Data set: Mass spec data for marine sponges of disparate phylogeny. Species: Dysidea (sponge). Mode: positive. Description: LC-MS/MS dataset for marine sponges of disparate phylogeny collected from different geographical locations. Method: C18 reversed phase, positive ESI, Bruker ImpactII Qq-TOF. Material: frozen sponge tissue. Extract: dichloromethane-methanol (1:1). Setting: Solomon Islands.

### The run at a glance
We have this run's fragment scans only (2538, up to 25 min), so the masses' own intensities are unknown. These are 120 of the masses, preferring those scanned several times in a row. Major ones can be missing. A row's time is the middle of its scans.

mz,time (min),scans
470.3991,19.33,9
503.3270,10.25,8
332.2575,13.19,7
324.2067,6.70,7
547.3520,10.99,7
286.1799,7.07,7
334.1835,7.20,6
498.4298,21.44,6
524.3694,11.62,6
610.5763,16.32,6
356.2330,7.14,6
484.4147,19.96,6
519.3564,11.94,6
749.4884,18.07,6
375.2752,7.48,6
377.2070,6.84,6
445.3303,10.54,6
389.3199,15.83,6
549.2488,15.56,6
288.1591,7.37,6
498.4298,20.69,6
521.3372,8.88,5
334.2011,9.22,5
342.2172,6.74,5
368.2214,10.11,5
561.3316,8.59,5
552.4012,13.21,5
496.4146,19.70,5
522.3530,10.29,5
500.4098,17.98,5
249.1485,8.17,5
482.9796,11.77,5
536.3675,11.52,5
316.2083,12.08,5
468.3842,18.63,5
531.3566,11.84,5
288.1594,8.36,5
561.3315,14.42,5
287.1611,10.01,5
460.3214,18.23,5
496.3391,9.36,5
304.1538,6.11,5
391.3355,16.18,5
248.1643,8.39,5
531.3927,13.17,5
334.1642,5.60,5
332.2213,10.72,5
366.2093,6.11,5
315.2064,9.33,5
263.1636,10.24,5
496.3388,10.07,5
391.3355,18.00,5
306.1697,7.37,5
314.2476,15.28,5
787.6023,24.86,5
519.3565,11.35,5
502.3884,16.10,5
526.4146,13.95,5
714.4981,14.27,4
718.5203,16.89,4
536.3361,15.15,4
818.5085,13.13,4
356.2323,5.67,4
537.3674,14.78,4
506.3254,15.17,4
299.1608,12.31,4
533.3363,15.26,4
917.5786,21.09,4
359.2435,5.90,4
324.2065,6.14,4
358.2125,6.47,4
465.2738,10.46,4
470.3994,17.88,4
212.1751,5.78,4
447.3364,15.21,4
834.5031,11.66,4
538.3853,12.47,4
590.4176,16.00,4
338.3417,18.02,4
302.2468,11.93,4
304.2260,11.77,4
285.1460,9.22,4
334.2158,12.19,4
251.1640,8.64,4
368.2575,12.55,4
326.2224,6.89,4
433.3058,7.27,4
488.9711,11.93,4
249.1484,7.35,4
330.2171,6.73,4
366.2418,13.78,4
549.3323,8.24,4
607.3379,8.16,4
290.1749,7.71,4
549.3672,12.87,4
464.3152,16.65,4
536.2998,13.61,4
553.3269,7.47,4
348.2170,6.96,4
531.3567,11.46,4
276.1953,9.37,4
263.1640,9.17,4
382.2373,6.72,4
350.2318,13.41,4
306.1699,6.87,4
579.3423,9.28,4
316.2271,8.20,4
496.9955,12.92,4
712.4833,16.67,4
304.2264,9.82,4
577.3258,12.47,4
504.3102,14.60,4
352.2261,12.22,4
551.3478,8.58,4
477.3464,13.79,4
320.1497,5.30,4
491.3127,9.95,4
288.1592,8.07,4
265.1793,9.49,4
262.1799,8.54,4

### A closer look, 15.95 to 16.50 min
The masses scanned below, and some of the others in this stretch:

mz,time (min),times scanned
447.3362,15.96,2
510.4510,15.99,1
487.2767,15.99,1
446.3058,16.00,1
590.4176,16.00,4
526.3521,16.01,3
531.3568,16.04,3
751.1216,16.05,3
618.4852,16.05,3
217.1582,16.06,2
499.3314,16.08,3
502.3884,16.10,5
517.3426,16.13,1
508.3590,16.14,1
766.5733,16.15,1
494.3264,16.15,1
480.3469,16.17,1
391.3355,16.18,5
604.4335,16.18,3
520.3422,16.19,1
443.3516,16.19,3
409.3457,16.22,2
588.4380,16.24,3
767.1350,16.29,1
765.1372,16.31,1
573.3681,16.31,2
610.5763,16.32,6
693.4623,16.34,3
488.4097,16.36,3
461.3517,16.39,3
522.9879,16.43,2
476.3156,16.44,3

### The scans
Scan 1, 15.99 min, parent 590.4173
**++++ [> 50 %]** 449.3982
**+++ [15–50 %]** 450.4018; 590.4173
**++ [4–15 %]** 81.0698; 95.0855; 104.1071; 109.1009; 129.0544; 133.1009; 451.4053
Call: Composition C31H61NO7P+; not identified further. Confidence 0.95.

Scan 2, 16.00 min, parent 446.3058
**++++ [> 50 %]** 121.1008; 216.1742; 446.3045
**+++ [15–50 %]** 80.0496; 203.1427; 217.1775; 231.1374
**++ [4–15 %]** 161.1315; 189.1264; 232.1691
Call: Small ions: 161.1315 C12H17+, 80.0496 C5H6N+. Formula candidates: C30H40NO2+ 0.43.

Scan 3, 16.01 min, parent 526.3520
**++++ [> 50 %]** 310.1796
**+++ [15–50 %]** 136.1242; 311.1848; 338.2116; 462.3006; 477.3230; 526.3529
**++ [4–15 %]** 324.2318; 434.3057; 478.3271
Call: Likely formula C32H47NO5 ([M+H]+, ion C32H48NO5+). Confidence 0.77.

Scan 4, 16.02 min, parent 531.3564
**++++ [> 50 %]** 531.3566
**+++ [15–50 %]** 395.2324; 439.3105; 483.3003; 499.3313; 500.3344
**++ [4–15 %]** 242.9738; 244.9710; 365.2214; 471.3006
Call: Mass differences fit CH4O to 499.3313.

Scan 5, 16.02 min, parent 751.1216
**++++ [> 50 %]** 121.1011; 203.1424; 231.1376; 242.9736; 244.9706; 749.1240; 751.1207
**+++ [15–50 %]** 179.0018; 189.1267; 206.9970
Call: Unknown.

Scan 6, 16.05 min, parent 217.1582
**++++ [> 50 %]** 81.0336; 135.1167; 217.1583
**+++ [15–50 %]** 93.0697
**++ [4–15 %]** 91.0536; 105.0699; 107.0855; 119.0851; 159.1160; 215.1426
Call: Composition C15H21O+; not identified further. Confidence 1.00.

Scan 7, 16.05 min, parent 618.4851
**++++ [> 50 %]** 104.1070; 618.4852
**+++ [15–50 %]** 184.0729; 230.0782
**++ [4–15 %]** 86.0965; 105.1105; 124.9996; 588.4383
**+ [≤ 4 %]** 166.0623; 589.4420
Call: Likely formula C34H68NO6P ([M+H]+, ion C34H69NO6P+). Confidence 0.93.

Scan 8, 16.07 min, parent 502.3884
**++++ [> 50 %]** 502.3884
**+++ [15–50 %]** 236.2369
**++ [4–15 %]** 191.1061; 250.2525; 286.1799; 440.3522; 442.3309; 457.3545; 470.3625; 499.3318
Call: Ion formula probably C31H52NO4+. Confidence 0.79.

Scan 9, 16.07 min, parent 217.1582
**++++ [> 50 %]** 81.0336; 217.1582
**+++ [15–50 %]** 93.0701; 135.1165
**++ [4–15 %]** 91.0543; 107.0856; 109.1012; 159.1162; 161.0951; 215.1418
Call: Composition C15H21O+; not identified further. Confidence 1.00.

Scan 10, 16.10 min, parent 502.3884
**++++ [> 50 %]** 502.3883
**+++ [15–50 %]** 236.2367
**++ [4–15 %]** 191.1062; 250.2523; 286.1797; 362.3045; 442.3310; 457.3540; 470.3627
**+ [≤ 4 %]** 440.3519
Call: Mass differences fit CH4O to 470.3627. Ion formula probably C31H52NO4+. Confidence 0.79.

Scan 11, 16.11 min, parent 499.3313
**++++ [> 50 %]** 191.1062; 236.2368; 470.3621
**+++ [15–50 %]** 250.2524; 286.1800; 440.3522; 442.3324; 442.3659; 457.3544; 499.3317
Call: Unknown.

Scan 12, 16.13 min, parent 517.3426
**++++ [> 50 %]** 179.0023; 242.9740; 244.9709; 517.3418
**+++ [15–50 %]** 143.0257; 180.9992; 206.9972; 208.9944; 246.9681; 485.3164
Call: Mass differences fit CH4O to 485.3164.

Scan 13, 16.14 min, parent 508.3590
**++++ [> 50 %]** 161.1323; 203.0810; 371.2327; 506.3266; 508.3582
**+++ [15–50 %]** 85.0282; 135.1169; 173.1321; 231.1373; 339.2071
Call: Small ions: 173.1321 C13H17+, 161.1323 C12H17+, 85.0282 C4H5O2+.

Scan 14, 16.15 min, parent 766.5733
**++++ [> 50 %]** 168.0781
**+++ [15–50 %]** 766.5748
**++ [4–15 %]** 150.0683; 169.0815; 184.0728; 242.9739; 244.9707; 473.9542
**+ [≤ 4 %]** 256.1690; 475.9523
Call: Composition C44H81NO7P+; not identified further. Confidence 0.99. Class: Glycerophospholipids.

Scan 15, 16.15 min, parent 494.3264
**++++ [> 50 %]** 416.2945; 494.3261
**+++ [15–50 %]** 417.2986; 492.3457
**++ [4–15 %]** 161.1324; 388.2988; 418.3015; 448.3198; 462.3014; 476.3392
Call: Mass differences fit CH2O2 to 448.3198. Ion formula probably C31H44NO4+. Confidence 0.81.

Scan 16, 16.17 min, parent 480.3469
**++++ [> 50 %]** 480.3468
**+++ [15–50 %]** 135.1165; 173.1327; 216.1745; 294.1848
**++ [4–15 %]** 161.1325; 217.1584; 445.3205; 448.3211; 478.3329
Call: Mass differences fit CH4O to 448.3211. Ion formula probably C31H46NO3+. Confidence 0.60.
Candidates for C31H45NO3 [M+H]+, with the chance of each: C=C(C)C1CCC2(C)C(C(=O)C=C3C4CC(C)(C(=O)OC)CCC4(C)CCC32C)C1(C)CCC#N, p=20%; C=C(C=O)C1CCC2(C)C(CC=C3C4C(C)C(C)CCC4(C(=O)OC)CCC32C)C1(C)CCC#N, p=5%; C=C(C)C1CCC2(C(=O)O)CCC3(C)C(CCC4C5(C)Cc6cnoc6C(C)(C)C5CCC43C)C12, p=4%; something else, p=71%

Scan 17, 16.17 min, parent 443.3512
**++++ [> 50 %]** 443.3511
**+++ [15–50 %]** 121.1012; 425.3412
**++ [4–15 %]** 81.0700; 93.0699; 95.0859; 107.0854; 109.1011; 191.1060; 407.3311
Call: Level 3: related to the [M+H]+ ion of Ergosterol peroxide, CC(C)C(C)C=CC(C)C1CCC2C1(C)CCC1C23C=CC2(CC(O)CCC12C)OO3, with +CH2 (+14.0157 Da). Ion C29H47O3+, neutral C29H46O3. Treat the relationship as a lead only.

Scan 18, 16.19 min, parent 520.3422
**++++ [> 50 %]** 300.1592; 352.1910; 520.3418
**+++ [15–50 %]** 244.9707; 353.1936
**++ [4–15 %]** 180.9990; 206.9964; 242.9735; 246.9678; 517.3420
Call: Unassigned.

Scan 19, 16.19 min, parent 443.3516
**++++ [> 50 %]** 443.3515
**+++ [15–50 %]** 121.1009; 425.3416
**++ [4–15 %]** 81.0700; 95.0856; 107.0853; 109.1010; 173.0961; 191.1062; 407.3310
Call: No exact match. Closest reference: Ergosterol peroxide, CC(C)C(C)C=CC(C)C1CCC2C1(C)CCC1C23C=CC2(CC(O)CCC12C)OO3 ([M+H]+ 429.3363), shifted by +14.0157 (+CH2). Ion C29H47O3+, neutral C29H46O3. Probably one more CH2 (methylated form or homolog); the site is not known. Treat the relationship as a lead only.

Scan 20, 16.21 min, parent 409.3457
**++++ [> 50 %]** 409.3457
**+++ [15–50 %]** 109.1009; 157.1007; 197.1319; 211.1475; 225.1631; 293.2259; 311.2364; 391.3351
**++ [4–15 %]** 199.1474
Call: Ion formula probably C29H45O+. Confidence 0.81. Class: Steroids and steroid derivatives.

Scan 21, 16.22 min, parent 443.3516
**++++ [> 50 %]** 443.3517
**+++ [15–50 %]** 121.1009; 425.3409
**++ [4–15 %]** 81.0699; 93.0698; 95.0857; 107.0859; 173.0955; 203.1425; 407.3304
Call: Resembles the [M+H]+ spectrum of Ergosterol peroxide (CC(C)C(C)C=CC(C)C1CCC2C1(C)CCC1C23C=CC2(CC(O)CCC12C)OO3, m/z 429.3363); the precursor differs by +CH2. That gives C29H46O3 ([M+H]+). The scaffold is a hypothesis.

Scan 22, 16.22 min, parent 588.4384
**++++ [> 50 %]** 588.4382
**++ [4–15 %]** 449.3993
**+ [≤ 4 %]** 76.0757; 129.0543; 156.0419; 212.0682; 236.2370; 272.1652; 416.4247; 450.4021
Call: Small ions: 129.0543 C6H9O3+, 76.0757 C3H10NO+.

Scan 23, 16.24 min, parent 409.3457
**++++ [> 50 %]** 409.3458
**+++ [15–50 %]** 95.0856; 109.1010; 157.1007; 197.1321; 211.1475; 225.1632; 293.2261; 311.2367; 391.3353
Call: Ion formula probably C29H45O+. Confidence 0.81. Class: Steroids and steroid derivatives.

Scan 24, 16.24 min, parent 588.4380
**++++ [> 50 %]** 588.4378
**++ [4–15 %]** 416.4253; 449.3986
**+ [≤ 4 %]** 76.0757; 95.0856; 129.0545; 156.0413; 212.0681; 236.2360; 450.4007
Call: Small ions: 129.0545 C6H9O3+, 95.0856 C7H11+, 76.0757 C3H10NO+.

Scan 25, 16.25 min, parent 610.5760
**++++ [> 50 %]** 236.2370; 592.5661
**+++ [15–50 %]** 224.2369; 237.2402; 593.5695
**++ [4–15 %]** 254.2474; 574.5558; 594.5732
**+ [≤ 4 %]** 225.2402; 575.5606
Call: Mass differences fit H2O to 592.5661, 2 H2O to 574.5558. Tentatively the lipid Cer 38:1;O3 (C38H75NO4, [M+H]+). Confidence 0.63.

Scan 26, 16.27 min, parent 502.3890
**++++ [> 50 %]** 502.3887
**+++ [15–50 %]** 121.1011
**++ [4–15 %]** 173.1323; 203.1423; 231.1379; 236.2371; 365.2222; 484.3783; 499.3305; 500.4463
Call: Composition C31H52NO4+; not identified further. Confidence 0.98.

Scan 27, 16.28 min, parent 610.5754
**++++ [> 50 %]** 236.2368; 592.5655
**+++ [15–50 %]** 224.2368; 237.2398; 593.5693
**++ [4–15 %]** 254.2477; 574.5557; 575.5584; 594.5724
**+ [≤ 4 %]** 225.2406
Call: Mass differences fit H2O to 592.5655, 2 H2O to 574.5557. Tentatively the lipid Cer 38:1;O3 (C38H75NO4, [M+H]+). Confidence 0.63.

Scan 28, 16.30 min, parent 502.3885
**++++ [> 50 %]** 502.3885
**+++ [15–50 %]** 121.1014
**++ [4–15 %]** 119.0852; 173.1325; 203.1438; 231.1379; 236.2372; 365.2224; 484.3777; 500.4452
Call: Composition C31H52NO4+; not identified further. Confidence 0.98.

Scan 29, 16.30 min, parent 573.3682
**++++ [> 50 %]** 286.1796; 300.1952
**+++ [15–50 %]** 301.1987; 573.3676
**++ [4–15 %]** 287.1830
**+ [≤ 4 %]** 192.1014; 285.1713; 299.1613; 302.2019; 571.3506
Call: Ion formula probably C36H49N2O4+. Confidence 0.59.

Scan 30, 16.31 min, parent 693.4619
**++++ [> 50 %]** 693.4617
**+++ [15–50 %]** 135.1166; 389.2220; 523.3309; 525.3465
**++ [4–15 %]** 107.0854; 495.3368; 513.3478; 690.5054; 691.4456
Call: Small ions: 107.0854 C8H11+.

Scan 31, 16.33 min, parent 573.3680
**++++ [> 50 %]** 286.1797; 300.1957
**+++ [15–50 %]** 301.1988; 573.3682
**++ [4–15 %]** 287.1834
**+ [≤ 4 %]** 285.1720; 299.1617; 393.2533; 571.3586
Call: Ion formula probably C36H49N2O4+. Confidence 0.59.

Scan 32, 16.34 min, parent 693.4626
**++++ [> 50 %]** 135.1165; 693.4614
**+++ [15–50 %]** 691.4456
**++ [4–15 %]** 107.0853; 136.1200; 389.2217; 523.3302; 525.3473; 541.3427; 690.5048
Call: Small ions: 107.0853 C8H11+.

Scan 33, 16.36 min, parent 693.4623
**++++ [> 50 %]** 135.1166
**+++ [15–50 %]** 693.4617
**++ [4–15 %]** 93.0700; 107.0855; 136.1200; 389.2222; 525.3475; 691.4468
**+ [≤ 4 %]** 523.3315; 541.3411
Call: Small ions: 107.0855 C8H11+.

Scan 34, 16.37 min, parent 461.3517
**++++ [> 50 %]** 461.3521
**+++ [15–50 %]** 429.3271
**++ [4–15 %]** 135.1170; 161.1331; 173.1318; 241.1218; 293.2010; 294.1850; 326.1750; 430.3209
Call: Mass differences fit CH4O to 429.3271. Ion formula probably C31H45N2O+. Confidence 0.51.

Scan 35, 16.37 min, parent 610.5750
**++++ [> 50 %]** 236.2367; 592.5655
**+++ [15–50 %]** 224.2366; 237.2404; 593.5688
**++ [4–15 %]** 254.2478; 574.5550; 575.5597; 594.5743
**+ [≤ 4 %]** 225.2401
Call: Mass differences fit H2O to 592.5655, 2 H2O to 574.5550. Tentatively the lipid Cer 38:1;O3 (C38H75NO4, [M+H]+). Confidence 0.63.

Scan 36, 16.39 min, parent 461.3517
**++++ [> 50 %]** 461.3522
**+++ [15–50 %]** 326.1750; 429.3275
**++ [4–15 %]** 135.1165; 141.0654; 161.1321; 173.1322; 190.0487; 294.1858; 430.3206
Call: Ion formula probably C31H45N2O+. Confidence 0.51.

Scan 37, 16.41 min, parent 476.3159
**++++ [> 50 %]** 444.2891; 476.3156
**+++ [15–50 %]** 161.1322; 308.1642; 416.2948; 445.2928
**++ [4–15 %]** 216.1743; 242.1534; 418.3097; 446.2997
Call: Mass differences fit CH4O to 444.2891, C2H4O2 to 416.2948. Ion formula probably C31H42NO3+. Confidence 0.65.

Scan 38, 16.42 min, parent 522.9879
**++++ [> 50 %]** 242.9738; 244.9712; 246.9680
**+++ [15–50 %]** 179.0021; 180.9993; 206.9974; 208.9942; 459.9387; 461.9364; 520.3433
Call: No annotation.

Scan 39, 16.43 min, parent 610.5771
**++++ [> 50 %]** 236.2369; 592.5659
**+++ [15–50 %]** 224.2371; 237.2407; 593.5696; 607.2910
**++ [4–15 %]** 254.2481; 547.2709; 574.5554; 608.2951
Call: Mass differences fit H2O to 592.5659, 2 H2O to 574.5554. Tentatively the lipid Cer 38:1;O3 (C38H75NO4, [M+H]+). Confidence 0.62.

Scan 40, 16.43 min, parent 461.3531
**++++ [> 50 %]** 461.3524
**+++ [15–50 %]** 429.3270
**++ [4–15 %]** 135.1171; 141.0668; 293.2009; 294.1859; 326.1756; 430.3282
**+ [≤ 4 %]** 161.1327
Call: Mass differences fit CH4O to 429.3270. Ion formula probably C31H45N2O+. Confidence 0.51.

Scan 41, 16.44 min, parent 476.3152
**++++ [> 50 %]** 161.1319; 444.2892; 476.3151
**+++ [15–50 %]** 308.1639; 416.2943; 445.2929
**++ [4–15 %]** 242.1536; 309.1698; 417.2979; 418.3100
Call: Mass differences fit CH4O to 444.2892, C2H4O2 to 416.2943. Ion formula probably C31H42NO3+. Confidence 0.65.

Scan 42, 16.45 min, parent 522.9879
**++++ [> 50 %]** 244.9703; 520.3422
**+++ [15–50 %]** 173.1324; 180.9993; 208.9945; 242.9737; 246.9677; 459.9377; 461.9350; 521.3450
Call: Small ions: 173.1324 C13H17+.

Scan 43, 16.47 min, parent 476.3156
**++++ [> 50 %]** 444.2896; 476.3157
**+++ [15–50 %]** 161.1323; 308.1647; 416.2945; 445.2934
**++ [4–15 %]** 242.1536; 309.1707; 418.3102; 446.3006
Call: Mass differences fit CH4O to 444.2896, C2H4O2 to 416.2945. Ion formula probably C31H42NO3+. Confidence 0.65.

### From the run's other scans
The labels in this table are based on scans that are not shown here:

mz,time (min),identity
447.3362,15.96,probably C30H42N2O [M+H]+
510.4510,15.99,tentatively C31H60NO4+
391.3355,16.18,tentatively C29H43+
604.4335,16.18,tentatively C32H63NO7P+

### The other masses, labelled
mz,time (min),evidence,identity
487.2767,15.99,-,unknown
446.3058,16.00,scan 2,unknown
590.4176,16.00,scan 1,C31H61NO7P+
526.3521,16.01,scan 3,probably C32H47NO5 [M+H]+
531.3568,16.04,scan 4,unknown
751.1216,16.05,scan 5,unknown
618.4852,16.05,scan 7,probably C34H68NO6P [M+H]+
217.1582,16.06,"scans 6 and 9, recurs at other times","C15H21O+ (perhaps background, or a peak's tail)"
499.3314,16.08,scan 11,unknown
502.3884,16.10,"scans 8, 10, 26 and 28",tentatively C31H52NO4+
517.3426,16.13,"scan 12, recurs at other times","unknown (perhaps background, or a peak's tail)"
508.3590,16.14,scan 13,unknown
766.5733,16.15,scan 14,C44H81NO7P+
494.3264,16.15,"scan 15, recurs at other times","tentatively C31H44NO4+ (perhaps background, or a peak's tail)"
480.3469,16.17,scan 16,tentatively C31H46NO3+
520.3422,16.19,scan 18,unknown
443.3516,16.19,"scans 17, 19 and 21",probably C29H46O3 [M+H]+
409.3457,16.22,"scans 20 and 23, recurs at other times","tentatively C29H45O+ (perhaps background, or a peak's tail)"
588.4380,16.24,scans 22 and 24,unknown
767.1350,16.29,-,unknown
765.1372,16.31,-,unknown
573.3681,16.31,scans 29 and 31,tentatively C36H49N2O4+
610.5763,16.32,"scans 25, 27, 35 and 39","tentatively Cer 38:1;O3, C38H75NO4 [M+H]+"
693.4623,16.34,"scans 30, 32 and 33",unknown
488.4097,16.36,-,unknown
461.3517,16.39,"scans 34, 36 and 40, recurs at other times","tentatively C31H45N2O+ (perhaps background, or a peak's tail)"
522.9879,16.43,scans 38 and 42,unknown
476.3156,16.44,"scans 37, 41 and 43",tentatively C31H42NO3+